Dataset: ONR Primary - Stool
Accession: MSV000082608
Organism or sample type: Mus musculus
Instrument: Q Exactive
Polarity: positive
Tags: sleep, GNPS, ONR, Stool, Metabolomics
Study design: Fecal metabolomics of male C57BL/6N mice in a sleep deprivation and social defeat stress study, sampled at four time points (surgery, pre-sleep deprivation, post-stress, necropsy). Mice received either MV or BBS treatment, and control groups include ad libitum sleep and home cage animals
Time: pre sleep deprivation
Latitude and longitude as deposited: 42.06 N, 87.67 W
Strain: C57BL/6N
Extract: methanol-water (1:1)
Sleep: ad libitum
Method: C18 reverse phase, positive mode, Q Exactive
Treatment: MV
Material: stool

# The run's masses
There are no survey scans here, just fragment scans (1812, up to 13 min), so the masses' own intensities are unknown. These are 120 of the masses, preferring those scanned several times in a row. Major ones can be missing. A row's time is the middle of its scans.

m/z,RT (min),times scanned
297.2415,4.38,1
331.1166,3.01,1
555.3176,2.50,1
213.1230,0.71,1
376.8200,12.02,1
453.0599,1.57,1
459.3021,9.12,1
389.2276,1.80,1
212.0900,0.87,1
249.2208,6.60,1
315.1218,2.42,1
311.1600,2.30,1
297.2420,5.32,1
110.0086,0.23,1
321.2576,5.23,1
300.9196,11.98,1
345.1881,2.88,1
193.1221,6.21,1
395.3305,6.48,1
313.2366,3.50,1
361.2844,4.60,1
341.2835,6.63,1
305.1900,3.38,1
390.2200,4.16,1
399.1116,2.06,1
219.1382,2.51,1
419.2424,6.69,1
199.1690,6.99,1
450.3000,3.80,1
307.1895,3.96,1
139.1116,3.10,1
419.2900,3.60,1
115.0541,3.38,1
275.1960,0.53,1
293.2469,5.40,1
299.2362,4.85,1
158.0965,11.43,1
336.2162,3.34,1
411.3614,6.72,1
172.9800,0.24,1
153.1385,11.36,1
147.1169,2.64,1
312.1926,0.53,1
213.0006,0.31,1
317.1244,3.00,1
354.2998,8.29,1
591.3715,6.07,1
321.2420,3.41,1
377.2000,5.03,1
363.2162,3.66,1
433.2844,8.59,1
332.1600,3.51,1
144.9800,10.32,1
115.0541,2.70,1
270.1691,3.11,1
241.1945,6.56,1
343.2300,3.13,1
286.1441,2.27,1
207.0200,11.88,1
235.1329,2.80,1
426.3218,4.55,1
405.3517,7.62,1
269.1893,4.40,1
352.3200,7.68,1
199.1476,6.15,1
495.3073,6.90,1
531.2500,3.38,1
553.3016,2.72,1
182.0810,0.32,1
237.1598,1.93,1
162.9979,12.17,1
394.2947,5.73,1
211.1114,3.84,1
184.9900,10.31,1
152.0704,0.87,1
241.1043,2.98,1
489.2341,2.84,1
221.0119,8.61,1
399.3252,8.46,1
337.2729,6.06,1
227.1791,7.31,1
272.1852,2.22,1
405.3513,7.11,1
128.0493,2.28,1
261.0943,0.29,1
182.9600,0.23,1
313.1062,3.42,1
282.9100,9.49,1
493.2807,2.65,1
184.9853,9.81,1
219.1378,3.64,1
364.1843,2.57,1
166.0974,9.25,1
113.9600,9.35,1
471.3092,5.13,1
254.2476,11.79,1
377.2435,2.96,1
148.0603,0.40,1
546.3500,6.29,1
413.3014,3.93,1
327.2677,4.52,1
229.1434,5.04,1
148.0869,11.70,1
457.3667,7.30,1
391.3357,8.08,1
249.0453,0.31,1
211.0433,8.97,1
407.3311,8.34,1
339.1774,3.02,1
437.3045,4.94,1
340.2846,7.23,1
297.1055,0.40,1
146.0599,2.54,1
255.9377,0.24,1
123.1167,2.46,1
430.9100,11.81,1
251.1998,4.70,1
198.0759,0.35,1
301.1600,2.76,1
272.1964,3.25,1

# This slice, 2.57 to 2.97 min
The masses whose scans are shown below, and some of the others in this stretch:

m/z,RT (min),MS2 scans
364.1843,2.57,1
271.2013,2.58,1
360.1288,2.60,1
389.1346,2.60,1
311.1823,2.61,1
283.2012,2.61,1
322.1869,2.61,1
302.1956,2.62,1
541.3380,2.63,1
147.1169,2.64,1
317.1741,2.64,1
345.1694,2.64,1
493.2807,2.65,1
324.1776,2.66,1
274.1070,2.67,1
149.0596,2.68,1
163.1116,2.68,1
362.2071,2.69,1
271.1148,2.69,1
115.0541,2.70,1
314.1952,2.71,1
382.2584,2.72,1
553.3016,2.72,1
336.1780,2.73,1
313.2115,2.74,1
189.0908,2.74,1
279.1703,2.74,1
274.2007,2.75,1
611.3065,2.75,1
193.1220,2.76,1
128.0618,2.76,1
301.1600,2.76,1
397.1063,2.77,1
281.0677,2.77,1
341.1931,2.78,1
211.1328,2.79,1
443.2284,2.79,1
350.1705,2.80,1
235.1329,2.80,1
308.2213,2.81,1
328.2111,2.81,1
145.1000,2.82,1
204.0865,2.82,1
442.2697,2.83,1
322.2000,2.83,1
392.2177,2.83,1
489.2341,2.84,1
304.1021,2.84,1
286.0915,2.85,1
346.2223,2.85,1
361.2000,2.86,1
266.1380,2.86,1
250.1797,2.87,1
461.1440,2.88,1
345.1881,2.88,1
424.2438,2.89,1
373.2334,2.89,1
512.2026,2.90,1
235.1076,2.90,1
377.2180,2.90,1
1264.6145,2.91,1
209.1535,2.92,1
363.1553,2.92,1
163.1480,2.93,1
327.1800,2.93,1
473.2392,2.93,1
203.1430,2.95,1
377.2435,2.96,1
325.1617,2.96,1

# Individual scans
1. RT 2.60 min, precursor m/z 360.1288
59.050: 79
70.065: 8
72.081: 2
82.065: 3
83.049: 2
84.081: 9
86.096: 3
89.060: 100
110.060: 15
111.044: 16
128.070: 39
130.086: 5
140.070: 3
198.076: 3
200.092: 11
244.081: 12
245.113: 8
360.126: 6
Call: Best ion formula, uncertain: C15H22NO9+. Another ion of the same compound would help confirm this. Confidence 0.74.
Peaks:
  360.126 C15H22NO9+ precursor
  244.081 C10H14NO6+
  200.092 C9H14NO4+
  130.086 C6H12NO2+
  128.070 C6H10NO2+
  111.044 C6H7O2+
  110.060 C6H8NO+
  89.060 C4H9O2+
  84.081 C5H10N+
  70.065 C4H8N+
  59.050 C3H7O+

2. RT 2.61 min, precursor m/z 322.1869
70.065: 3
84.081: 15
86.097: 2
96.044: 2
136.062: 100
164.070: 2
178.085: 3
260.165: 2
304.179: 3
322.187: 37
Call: Best ion formula, uncertain: C15H24N5O3+. Confidence 0.63.
Peaks:
  322.187 C15H24N5O3+ precursor
  136.062 C5H6N5+
  84.081 C5H10N+

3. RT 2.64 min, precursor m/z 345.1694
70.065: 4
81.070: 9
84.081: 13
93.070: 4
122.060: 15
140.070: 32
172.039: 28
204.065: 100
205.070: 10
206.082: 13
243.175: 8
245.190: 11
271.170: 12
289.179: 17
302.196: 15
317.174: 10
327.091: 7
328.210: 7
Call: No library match. No confident formula. Losses from the precursor: CO to 317.174, C2H2O3 to 271.170. Fragments with one fitting formula: 140.070 C7H10NO2+, 122.060 C7H8NO+, 84.081 C5H10N+, 81.070 C6H9+.

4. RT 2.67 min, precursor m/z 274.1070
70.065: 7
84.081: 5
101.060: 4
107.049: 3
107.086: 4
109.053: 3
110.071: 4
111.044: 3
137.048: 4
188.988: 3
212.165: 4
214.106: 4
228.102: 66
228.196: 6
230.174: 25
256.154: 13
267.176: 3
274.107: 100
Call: Ion formula C15H16NO4+; adduct and structure open. Confidence 0.99.
Chance of each structure for C15H15NO4 [M+H]+:
  2-[(1,4-dioxonaphthalen-2-yl)amino]-3-methylbutanoic acid, CC(C)C(NC1=CC(=O)c2ccccc2C1=O)C(=O)O (8%)
  Cc1cc(O)cc(=O)n1C(Cc1ccccc1)C(=O)O (4%)
  not listed (88%)
Peaks:
  274.107 C15H16NO4+ precursor
  228.102 C14H14NO2+ (loss of CH2O2)
  111.044 C6H7O2+
  107.086 C8H11+
  107.049 C7H7O+
  101.060 C5H9O2+
  84.081 C5H10N+
  70.065 C4H8N+

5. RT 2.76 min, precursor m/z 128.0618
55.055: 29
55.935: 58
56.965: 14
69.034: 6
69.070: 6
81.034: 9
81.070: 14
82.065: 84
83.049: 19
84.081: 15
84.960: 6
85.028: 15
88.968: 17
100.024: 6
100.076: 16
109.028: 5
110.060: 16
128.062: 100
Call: Likely inorganic or metal-containing ion. This scan alone may not settle the call. Confidence 0.78.

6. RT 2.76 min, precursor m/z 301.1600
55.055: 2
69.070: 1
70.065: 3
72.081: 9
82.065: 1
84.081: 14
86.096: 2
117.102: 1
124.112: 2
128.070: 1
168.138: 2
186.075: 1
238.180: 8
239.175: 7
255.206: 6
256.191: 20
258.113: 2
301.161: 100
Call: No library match. No confident formula. Fragments with one fitting formula: 117.102 C5H13N2O+, 86.096 C5H12N+, 84.081 C5H10N+, 82.065 C5H8N+, 72.081 C4H10N+, 70.065 C4H8N+, 69.070 C5H9+, 55.055 C4H7+. Often a marker: 84.081 (lysine or pipecolate immonium), 70.065 (proline immonium); isomers are possible.

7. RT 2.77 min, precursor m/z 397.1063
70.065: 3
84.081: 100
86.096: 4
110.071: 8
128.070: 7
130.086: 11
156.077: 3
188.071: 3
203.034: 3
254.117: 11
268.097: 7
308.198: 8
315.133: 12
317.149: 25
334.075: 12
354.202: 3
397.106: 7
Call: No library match. Ranked ion formulas (unconfirmed): C17H21N2O7S+, score 0.29. Losses from the precursor: SO3 to 317.149. Fragments with one fitting formula: 130.086 C6H12NO2+, 128.070 C6H10NO2+, 110.071 C5H8N3+, 84.081 C5H10N+. Often a marker: 84.081 (lysine or pipecolate immonium); isomers are possible.

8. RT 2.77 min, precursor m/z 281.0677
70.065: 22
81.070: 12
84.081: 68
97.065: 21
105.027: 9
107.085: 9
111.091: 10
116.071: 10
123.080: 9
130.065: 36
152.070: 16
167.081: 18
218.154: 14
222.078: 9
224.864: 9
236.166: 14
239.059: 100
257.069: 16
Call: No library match. No confident formula. Fragments with one fitting formula: 167.081 C8H11N2O2+, 152.070 C8H10NO2+, 130.065 C9H8N+, 116.071 C5H10NO2+, 111.091 C6H11N2+, 107.085 C8H11+, 97.065 C6H9O+, 84.081 C5H10N+, 81.070 C6H9+, 70.065 C4H8N+. Often a marker: 130.065 (indole methylene), 84.081 (lysine or pipecolate immonium), 70.065 (proline immonium); isomers are possible.

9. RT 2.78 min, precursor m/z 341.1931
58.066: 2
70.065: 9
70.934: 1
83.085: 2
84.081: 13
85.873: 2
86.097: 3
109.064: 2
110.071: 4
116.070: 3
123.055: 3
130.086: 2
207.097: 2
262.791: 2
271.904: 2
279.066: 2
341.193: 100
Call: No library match. Ranked ion formulas (unconfirmed): C14H25N6O4+, score 0.09. Fragments with one fitting formula: 130.086 C6H12NO2+, 116.070 C5H10NO2+, 110.071 C5H8N3+, 86.097 C5H12N+, 84.081 C5H10N+, 83.085 C6H11+, 70.065 C4H8N+, 58.066 C3H8N+. Often a marker: 110.071 (histidine immonium), 86.097 (leucine or isoleucine immonium), 84.081 (lysine or pipecolate immonium); isomers are possible.

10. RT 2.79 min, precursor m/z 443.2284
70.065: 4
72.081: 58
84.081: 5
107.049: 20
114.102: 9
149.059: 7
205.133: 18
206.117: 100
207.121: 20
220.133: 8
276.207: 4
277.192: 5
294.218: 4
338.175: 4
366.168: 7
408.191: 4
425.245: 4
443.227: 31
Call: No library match. Ranked ion formulas (unconfirmed): C23H31N4O5+, score 0.48. Fragments with one fitting formula: 114.102 C5H12N3+, 107.049 C7H7O+, 84.081 C5H10N+, 72.081 C4H10N+.

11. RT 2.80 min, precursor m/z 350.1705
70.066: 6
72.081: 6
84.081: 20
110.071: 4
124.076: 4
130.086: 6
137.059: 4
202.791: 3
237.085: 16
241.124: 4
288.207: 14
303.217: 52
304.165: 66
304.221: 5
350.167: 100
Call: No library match. No confident formula. Losses from the precursor: CH2O2 to 304.165. Fragments with one fitting formula: 124.076 C7H10NO+, 110.071 C5H8N3+, 84.081 C5H10N+, 72.081 C4H10N+, 70.066 C4H8N+. Often a marker: 84.081 (lysine or pipecolate immonium); isomers are possible.

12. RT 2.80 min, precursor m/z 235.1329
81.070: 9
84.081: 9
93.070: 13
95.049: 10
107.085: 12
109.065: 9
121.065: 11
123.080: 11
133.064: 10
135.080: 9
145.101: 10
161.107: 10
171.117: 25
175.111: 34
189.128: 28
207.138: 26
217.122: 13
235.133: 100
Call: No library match. No confident formula. Losses from the precursor: CO to 207.138, CH2O2 to 189.128, C2H4O2 to 175.111, CH2O2 + H2O to 171.117. Fragments with one fitting formula: 171.117 C13H15+, 161.107 C10H13N2+, 145.101 C11H13+, 135.080 C9H11O+, 121.065 C8H9O+, 109.065 C7H9O+, 107.085 C8H11+, 95.049 C6H7O+, 93.070 C7H9+, 84.081 C5H10N+, 81.070 C6H9+. Often a marker: 84.081 (lysine or pipecolate immonium); isomers are possible.

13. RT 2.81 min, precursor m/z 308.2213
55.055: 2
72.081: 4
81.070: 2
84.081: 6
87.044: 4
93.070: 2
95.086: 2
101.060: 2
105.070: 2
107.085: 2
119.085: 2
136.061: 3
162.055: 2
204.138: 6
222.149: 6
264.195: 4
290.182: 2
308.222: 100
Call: C18H30NO3+; most likely C18H29NO3 as [M+H]+. No structure assigned. This scan alone may not settle the call. Confidence 0.74.
Peaks:
  308.222 C18H30NO3+ precursor
  264.195 C16H26NO2+ (loss of C2H4O)
  222.149 C13H20NO2+ (loss of C5H10O)
  204.138 C13H18NO+
  162.055 C9H8NO2+
  119.085 C9H11+
  107.085 C8H11+
  105.070 C8H9+
  101.060 C5H9O2+
  95.086 C7H11+
  93.070 C7H9+
  87.044 C4H7O2+
  84.081 C5H10N+
  81.070 C6H9+
  72.081 C4H10N+
  55.055 C4H7+

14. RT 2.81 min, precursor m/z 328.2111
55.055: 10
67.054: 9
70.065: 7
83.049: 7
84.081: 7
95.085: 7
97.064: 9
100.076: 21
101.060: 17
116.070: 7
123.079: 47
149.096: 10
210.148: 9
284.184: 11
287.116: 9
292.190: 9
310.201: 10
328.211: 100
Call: Ion formula C17H30NO5+; adduct and structure open. Confidence 0.92.
Peaks:
  328.211 C17H30NO5+ precursor
  310.201 C17H28NO4+ (loss of H2O)
  292.190 C17H26NO3+ (loss of 2 H2O)
  284.184 C15H26NO4+ (loss of C2H4O)
  210.148 C12H20NO2+
  149.096 C10H13O+
  116.070 C5H10NO2+
  101.060 C5H9O2+
  100.076 C5H10NO+
  97.064 C6H9O+
  95.085 C7H11+
  84.081 C5H10N+
  83.049 C5H7O+
  70.065 C4H8N+
  67.054 C5H7+
  55.055 C4H7+

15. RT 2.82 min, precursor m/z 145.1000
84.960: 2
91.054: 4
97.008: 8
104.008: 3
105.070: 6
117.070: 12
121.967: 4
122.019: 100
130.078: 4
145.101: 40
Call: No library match. No confident formula. Losses from the precursor: C2H4 to 117.070. Fragments with one fitting formula: 117.070 C9H9+, 105.070 C8H9+.

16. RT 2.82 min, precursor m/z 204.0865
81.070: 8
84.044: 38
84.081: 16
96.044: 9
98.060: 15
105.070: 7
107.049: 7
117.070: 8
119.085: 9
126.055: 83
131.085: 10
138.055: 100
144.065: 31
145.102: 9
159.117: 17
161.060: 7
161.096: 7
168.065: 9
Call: Likely N-acetylglucosamine, CC(=O)NC1C(O)OC(CO)C(O)C1O or a close isomer (C8H15NO6, [M+H-H2O]+). Confidence 0.74.
Chance of each structure for C8H15NO6 [M+H-H2O]+:
  N-acetylglucosamine, CC(=O)NC1C(O)OC(CO)C(O)C1O (25%)
  N-Acetyl-D-Mannosamine, CC(=O)NC(C=O)C(O)C(O)C(O)CO (5%)
  not listed (70%)
Peaks:
  168.065 C8H10NO3+ (loss of 2 H2O)
  144.065 C6H10NO3+ (loss of C2H4O2)
  138.055 C7H8NO2+
  126.055 C6H8NO2+ (loss of C2H6O3)
  107.049 C7H7O+
  98.060 C5H8NO+
  96.044 C5H6NO+
  84.081 C5H10N+
  84.044 C4H6NO+
  81.070 C6H9+

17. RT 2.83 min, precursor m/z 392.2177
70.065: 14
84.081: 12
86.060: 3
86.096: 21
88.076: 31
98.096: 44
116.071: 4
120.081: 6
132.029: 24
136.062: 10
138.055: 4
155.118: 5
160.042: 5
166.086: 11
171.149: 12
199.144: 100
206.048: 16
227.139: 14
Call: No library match. Ranked ion formulas (unconfirmed): C20H30N3O5+, score 0.61. The first would be C20H29N3O5 as [M+H]+. If C20H30N3O5+: fragment formulas: 227.139 C11H19N2O3+, 199.144 C10H19N2O2+, 171.149 C9H19N2O+, 166.086 C9H12NO2+, 155.118 C8H15N2O+, 132.029 C4H6NO4+, 120.081 C8H10N+, 98.096 C6H12N+, 88.076 C4H10NO+, 86.096 C5H12N+, 84.081 C5H10N+, 70.065 C4H8N+.

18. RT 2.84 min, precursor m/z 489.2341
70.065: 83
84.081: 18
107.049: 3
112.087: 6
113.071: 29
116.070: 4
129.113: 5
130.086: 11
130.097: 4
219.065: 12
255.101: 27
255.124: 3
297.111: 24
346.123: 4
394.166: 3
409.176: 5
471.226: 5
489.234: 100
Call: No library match. Ranked ion formulas (unconfirmed): C24H33N4O7+, score 0.24. Fragments with one fitting formula: 130.086 C6H12NO2+, 129.113 C5H13N4+, 113.071 C5H9N2O+, 112.087 C5H10N3+, 84.081 C5H10N+, 70.065 C4H8N+. Often a marker: 84.081 (lysine or pipecolate immonium), 70.065 (proline immonium); isomers are possible.

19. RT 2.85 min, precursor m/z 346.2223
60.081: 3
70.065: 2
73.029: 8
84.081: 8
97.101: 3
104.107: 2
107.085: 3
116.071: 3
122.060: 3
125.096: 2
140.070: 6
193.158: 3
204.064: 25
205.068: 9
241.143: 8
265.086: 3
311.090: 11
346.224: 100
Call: Best ion formula, uncertain: C17H32NO6+. This scan alone may not settle the call.

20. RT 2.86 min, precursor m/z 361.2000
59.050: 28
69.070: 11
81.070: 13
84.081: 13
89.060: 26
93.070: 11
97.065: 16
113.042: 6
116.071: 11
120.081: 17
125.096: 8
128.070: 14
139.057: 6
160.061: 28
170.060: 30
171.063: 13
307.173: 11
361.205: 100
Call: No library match. No confident formula. Fragments with one fitting formula: 128.070 C6H10NO2+, 125.096 C8H13O+, 120.081 C8H10N+, 116.071 C5H10NO2+, 97.065 C6H9O+, 93.070 C7H9+, 89.060 C4H9O2+, 84.081 C5H10N+, 81.070 C6H9+, 69.070 C5H9+, 59.050 C3H7O+. Often a marker: 120.081 (phenylalanine immonium), 89.060 (polyethylene glycol unit), 84.081 (lysine or pipecolate immonium); isomers are possible.

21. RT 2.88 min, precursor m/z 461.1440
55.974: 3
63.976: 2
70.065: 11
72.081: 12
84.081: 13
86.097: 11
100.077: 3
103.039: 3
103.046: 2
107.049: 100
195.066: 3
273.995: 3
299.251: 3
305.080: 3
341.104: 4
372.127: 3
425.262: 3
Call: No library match. No confident formula. Fragments with one fitting formula: 107.049 C7H7O+, 86.097 C5H12N+, 84.081 C5H10N+, 72.081 C4H10N+, 70.065 C4H8N+.

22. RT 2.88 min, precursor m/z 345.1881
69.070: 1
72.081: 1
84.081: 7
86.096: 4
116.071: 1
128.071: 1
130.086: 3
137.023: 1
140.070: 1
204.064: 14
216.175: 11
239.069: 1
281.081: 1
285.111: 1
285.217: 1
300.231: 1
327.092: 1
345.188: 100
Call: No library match. No confident formula. Fragments with one fitting formula: 140.070 C7H10NO2+, 130.086 C6H12NO2+, 128.071 C6H10NO2+, 116.071 C5H10NO2+, 86.096 C5H12N+, 84.081 C5H10N+, 72.081 C4H10N+, 69.070 C5H9+. Often a marker: 86.096 (leucine or isoleucine immonium), 84.081 (lysine or pipecolate immonium); isomers are possible.

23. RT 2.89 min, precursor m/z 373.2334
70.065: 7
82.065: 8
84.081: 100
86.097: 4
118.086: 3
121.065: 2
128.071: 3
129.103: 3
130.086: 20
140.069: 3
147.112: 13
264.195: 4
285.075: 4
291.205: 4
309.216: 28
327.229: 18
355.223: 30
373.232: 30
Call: C18H33N2O6+; most likely C18H32N2O6 as [M+H]+. No structure assigned. Confidence 0.74.
Peaks:
  373.232 C18H33N2O6+ precursor
  355.223 C18H31N2O5+ (loss of H2O)
  327.229 C17H31N2O4+ (loss of CH2O2)
  309.216 C17H29N2O3+ (loss of CH2O2 + H2O)
  264.195 C16H26NO2+
  147.112 C6H15N2O2+
  130.086 C6H12NO2+
  86.097 C5H12N+
  84.081 C5H10N+
  82.065 C5H8N+
  70.065 C4H8N+

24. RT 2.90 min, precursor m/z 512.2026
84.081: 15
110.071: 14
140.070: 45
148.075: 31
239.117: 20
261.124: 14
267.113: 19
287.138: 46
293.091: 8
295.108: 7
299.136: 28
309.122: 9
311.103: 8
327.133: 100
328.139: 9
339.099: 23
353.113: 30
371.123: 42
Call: Best ion formula, uncertain: C26H30N3O8+. Confidence 0.75.
Peaks:
  371.123 C19H19N2O6+
  353.113 C19H17N2O5+
  327.133 C18H19N2O4+
  311.103 C17H15N2O4+
  309.122 C18H17N2O3+
  299.136 C14H21NO6+•
  295.108 C17H15N2O3+
  287.138 C16H19N2O3+
  267.113 C16H15N2O2+
  261.124 C14H17N2O3+
  239.117 C15H15N2O+
  148.075 C9H10NO+
  140.070 C7H10NO2+
  110.071 C5H8N3+
  84.081 C5H10N+

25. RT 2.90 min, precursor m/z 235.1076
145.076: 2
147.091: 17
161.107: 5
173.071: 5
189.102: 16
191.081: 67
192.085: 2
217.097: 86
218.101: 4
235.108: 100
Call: [M+H]+ of C12H14N2O3; best candidate, uncertain: 4-(2-hydroxyethyl)-6,7-dimethyl-1H-quinoxaline-2,3-dione, Cc1cc2[nH]c(=O)c(=O)n(CCO)c2cc1C. Confidence 0.56.
Chance of each structure for C12H14N2O3 [M+H]+:
  4-(2-hydroxyethyl)-6,7-dimethyl-1H-quinoxaline-2,3-dione, Cc1cc2[nH]c(=O)c(=O)n(CCO)c2cc1C (56%)
  not listed (44%)
Peaks:
  235.108 C12H15N2O3+ precursor
  217.097 C12H13N2O2+ (loss of H2O)
  191.081 C10H11N2O2+ (loss of C2H4O)
  189.102 C11H13N2O+ (loss of CH2O2)
  173.071 C10H9N2O+ (loss of C2H6O2)
  161.107 C10H13N2+ (loss of C2H2O3)
  147.091 C9H11N2+ (loss of C3H4O3)

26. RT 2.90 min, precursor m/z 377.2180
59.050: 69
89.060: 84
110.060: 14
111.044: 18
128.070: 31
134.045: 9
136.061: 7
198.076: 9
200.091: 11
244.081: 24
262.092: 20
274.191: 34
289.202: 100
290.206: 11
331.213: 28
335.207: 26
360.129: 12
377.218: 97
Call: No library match. Ranked ion formulas (unconfirmed): C19H29N4O4+, score 0.88. The first would be C19H28N4O4 as [M+H]+. If C19H29N4O4+: assigned ions: 335.207 C17H27N4O3+, 331.213 C18H27N4O2+, 289.202 C16H25N4O+, 274.191 C16H24N3O+, 200.091 C9H14NO4+, 198.076 C9H12NO4+, 136.061 C4H10NO4+, 134.045 C4H8NO4+, 128.070 C6H10NO2+, 111.044 C6H7O2+, 110.060 C6H8NO+, 59.050 C3H7O+. Losses from the precursor: C2H2O to 335.207, CH2O2 to 331.213.

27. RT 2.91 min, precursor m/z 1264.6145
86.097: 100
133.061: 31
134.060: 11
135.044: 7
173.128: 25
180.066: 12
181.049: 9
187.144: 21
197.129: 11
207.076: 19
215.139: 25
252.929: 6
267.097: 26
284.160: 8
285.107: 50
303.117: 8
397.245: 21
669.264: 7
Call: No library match. No confident formula. Fragments with one fitting formula: 173.128 C8H17N2O2+, 86.097 C5H12N+. Often a marker: 86.097 (leucine or isoleucine immonium); isomers are possible.

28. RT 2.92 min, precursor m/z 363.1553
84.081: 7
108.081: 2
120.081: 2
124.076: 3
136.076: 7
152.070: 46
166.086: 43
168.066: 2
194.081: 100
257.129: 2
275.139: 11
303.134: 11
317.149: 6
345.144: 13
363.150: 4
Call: Best ion formula, uncertain: C18H23N2O6+. Confidence 0.50.
Peaks:
  345.144 C18H21N2O5+ (loss of H2O)
  317.149 C17H21N2O4+ (loss of CH2O2)
  303.134 C16H19N2O4+ (loss of C2H4O2)
  275.139 C15H19N2O3+ (loss of C3H4O3)
  194.081 C10H12NO3+
  166.086 C9H12NO2+
  152.070 C8H10NO2+
  136.076 C8H10NO+
  84.081 C5H10N+

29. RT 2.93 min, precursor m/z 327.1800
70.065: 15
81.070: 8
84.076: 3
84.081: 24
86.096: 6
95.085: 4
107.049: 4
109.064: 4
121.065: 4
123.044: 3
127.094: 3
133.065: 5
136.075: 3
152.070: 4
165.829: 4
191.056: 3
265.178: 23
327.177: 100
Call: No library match. Ranked ion formulas (unconfirmed): C18H23N4O2+, score 0.13. Fragments with one fitting formula: 152.070 C8H10NO2+, 123.044 C7H7O2+, 121.065 C8H9O+, 107.049 C7H7O+, 95.085 C7H11+, 86.096 C5H12N+, 84.081 C5H10N+, 81.070 C6H9+, 70.065 C4H8N+. Often a marker: 86.096 (leucine or isoleucine immonium), 84.081 (lysine or pipecolate immonium), 70.065 (proline immonium); isomers are possible.

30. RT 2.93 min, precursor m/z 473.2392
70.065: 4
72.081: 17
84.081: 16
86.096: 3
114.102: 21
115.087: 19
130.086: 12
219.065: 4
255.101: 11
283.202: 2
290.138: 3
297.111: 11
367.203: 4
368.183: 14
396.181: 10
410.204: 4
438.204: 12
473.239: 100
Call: C24H33N4O6+; most likely C24H32N4O6 as [M+H]+. No structure assigned. This scan alone may not settle the call. Confidence 0.70.
Peaks:
  473.239 C24H33N4O6+ precursor
  438.204 C24H28N3O5+ (loss of H2O + NH3)
  396.181 C23H26NO5+ (loss of CH7N3O)
  368.183 C17H26N3O6+
  367.203 C22H27N2O3+
  290.138 C16H20NO4+
  283.202 C15H27N2O3+
  255.101 C16H15O3+
  219.065 C12H11O4+
  130.086 C6H12NO2+
  115.087 C5H11N2O+
  114.102 C5H12N3+
  86.096 C5H12N+
  84.081 C5H10N+
  72.081 C4H10N+
  70.065 C4H8N+

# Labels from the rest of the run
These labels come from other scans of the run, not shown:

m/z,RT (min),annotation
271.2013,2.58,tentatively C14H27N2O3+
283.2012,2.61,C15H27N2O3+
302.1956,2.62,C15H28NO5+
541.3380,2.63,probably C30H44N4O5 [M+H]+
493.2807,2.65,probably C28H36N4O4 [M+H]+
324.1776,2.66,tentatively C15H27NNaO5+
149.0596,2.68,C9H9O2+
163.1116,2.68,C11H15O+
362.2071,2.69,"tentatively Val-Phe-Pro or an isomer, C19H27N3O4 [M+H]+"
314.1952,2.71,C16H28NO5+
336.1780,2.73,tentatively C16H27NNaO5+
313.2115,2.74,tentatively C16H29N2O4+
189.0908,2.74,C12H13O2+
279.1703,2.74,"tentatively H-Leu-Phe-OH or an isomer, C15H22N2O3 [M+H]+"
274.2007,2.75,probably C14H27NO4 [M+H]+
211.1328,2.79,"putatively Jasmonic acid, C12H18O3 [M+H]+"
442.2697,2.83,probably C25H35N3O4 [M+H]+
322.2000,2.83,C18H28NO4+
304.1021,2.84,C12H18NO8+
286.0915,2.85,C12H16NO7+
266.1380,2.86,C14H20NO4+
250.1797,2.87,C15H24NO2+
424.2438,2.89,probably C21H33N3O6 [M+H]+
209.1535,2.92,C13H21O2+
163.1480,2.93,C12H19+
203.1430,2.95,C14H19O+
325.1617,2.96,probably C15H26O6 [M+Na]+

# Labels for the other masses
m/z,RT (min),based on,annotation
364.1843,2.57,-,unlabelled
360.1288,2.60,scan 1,tentatively C15H22NO9+
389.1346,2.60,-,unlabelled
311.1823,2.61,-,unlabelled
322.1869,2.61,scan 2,tentatively C15H24N5O3+
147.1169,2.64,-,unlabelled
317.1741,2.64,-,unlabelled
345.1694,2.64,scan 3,unlabelled
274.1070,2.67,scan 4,C15H16NO4+
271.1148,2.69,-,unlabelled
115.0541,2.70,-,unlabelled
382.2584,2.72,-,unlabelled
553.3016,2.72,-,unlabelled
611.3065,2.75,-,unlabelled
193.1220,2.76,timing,probably [M+H-H2O]+ of the molecule that gives 211.1328 (putatively Jasmonic acid)
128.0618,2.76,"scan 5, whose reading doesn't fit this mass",unlabelled
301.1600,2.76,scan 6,unlabelled
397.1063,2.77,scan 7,unlabelled
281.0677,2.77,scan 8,unlabelled
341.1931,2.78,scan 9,unlabelled
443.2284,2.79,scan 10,unlabelled
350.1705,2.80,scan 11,unlabelled
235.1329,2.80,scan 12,unlabelled
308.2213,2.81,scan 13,probably C18H29NO3 [M+H]+
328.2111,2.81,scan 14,C17H30NO5+
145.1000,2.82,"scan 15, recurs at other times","unlabelled (perhaps background, or a peak's tail)"
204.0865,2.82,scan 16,"likely N-acetylglucosamine or an isomer, C8H15NO6 [M+H-H2O]+"
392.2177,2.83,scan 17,unlabelled
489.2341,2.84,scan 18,unlabelled
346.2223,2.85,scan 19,tentatively C17H32NO6+
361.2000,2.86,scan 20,unlabelled
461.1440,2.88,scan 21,unlabelled
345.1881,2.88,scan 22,unlabelled
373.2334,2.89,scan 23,probably C18H32N2O6 [M+H]+
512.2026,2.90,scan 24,tentatively C26H30N3O8+
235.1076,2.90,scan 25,"tentatively 4-(2-hydroxyethyl)-6,7-dimethyl-1H-quinoxaline-2,3-dione, C12H14N2O3 [M+H]+"
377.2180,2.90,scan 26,unlabelled
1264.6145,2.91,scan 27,unlabelled
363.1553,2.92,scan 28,tentatively C18H23N2O6+
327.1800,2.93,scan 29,unlabelled
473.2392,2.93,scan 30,probably C24H32N4O6 [M+H]+
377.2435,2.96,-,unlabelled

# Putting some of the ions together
- At 2.79 min, 2 masses probably come from one molecule, putatively Jasmonic acid (C12H18O3): 211.1328 [M+H]+ and 193.1220 [M+H-H2O]+.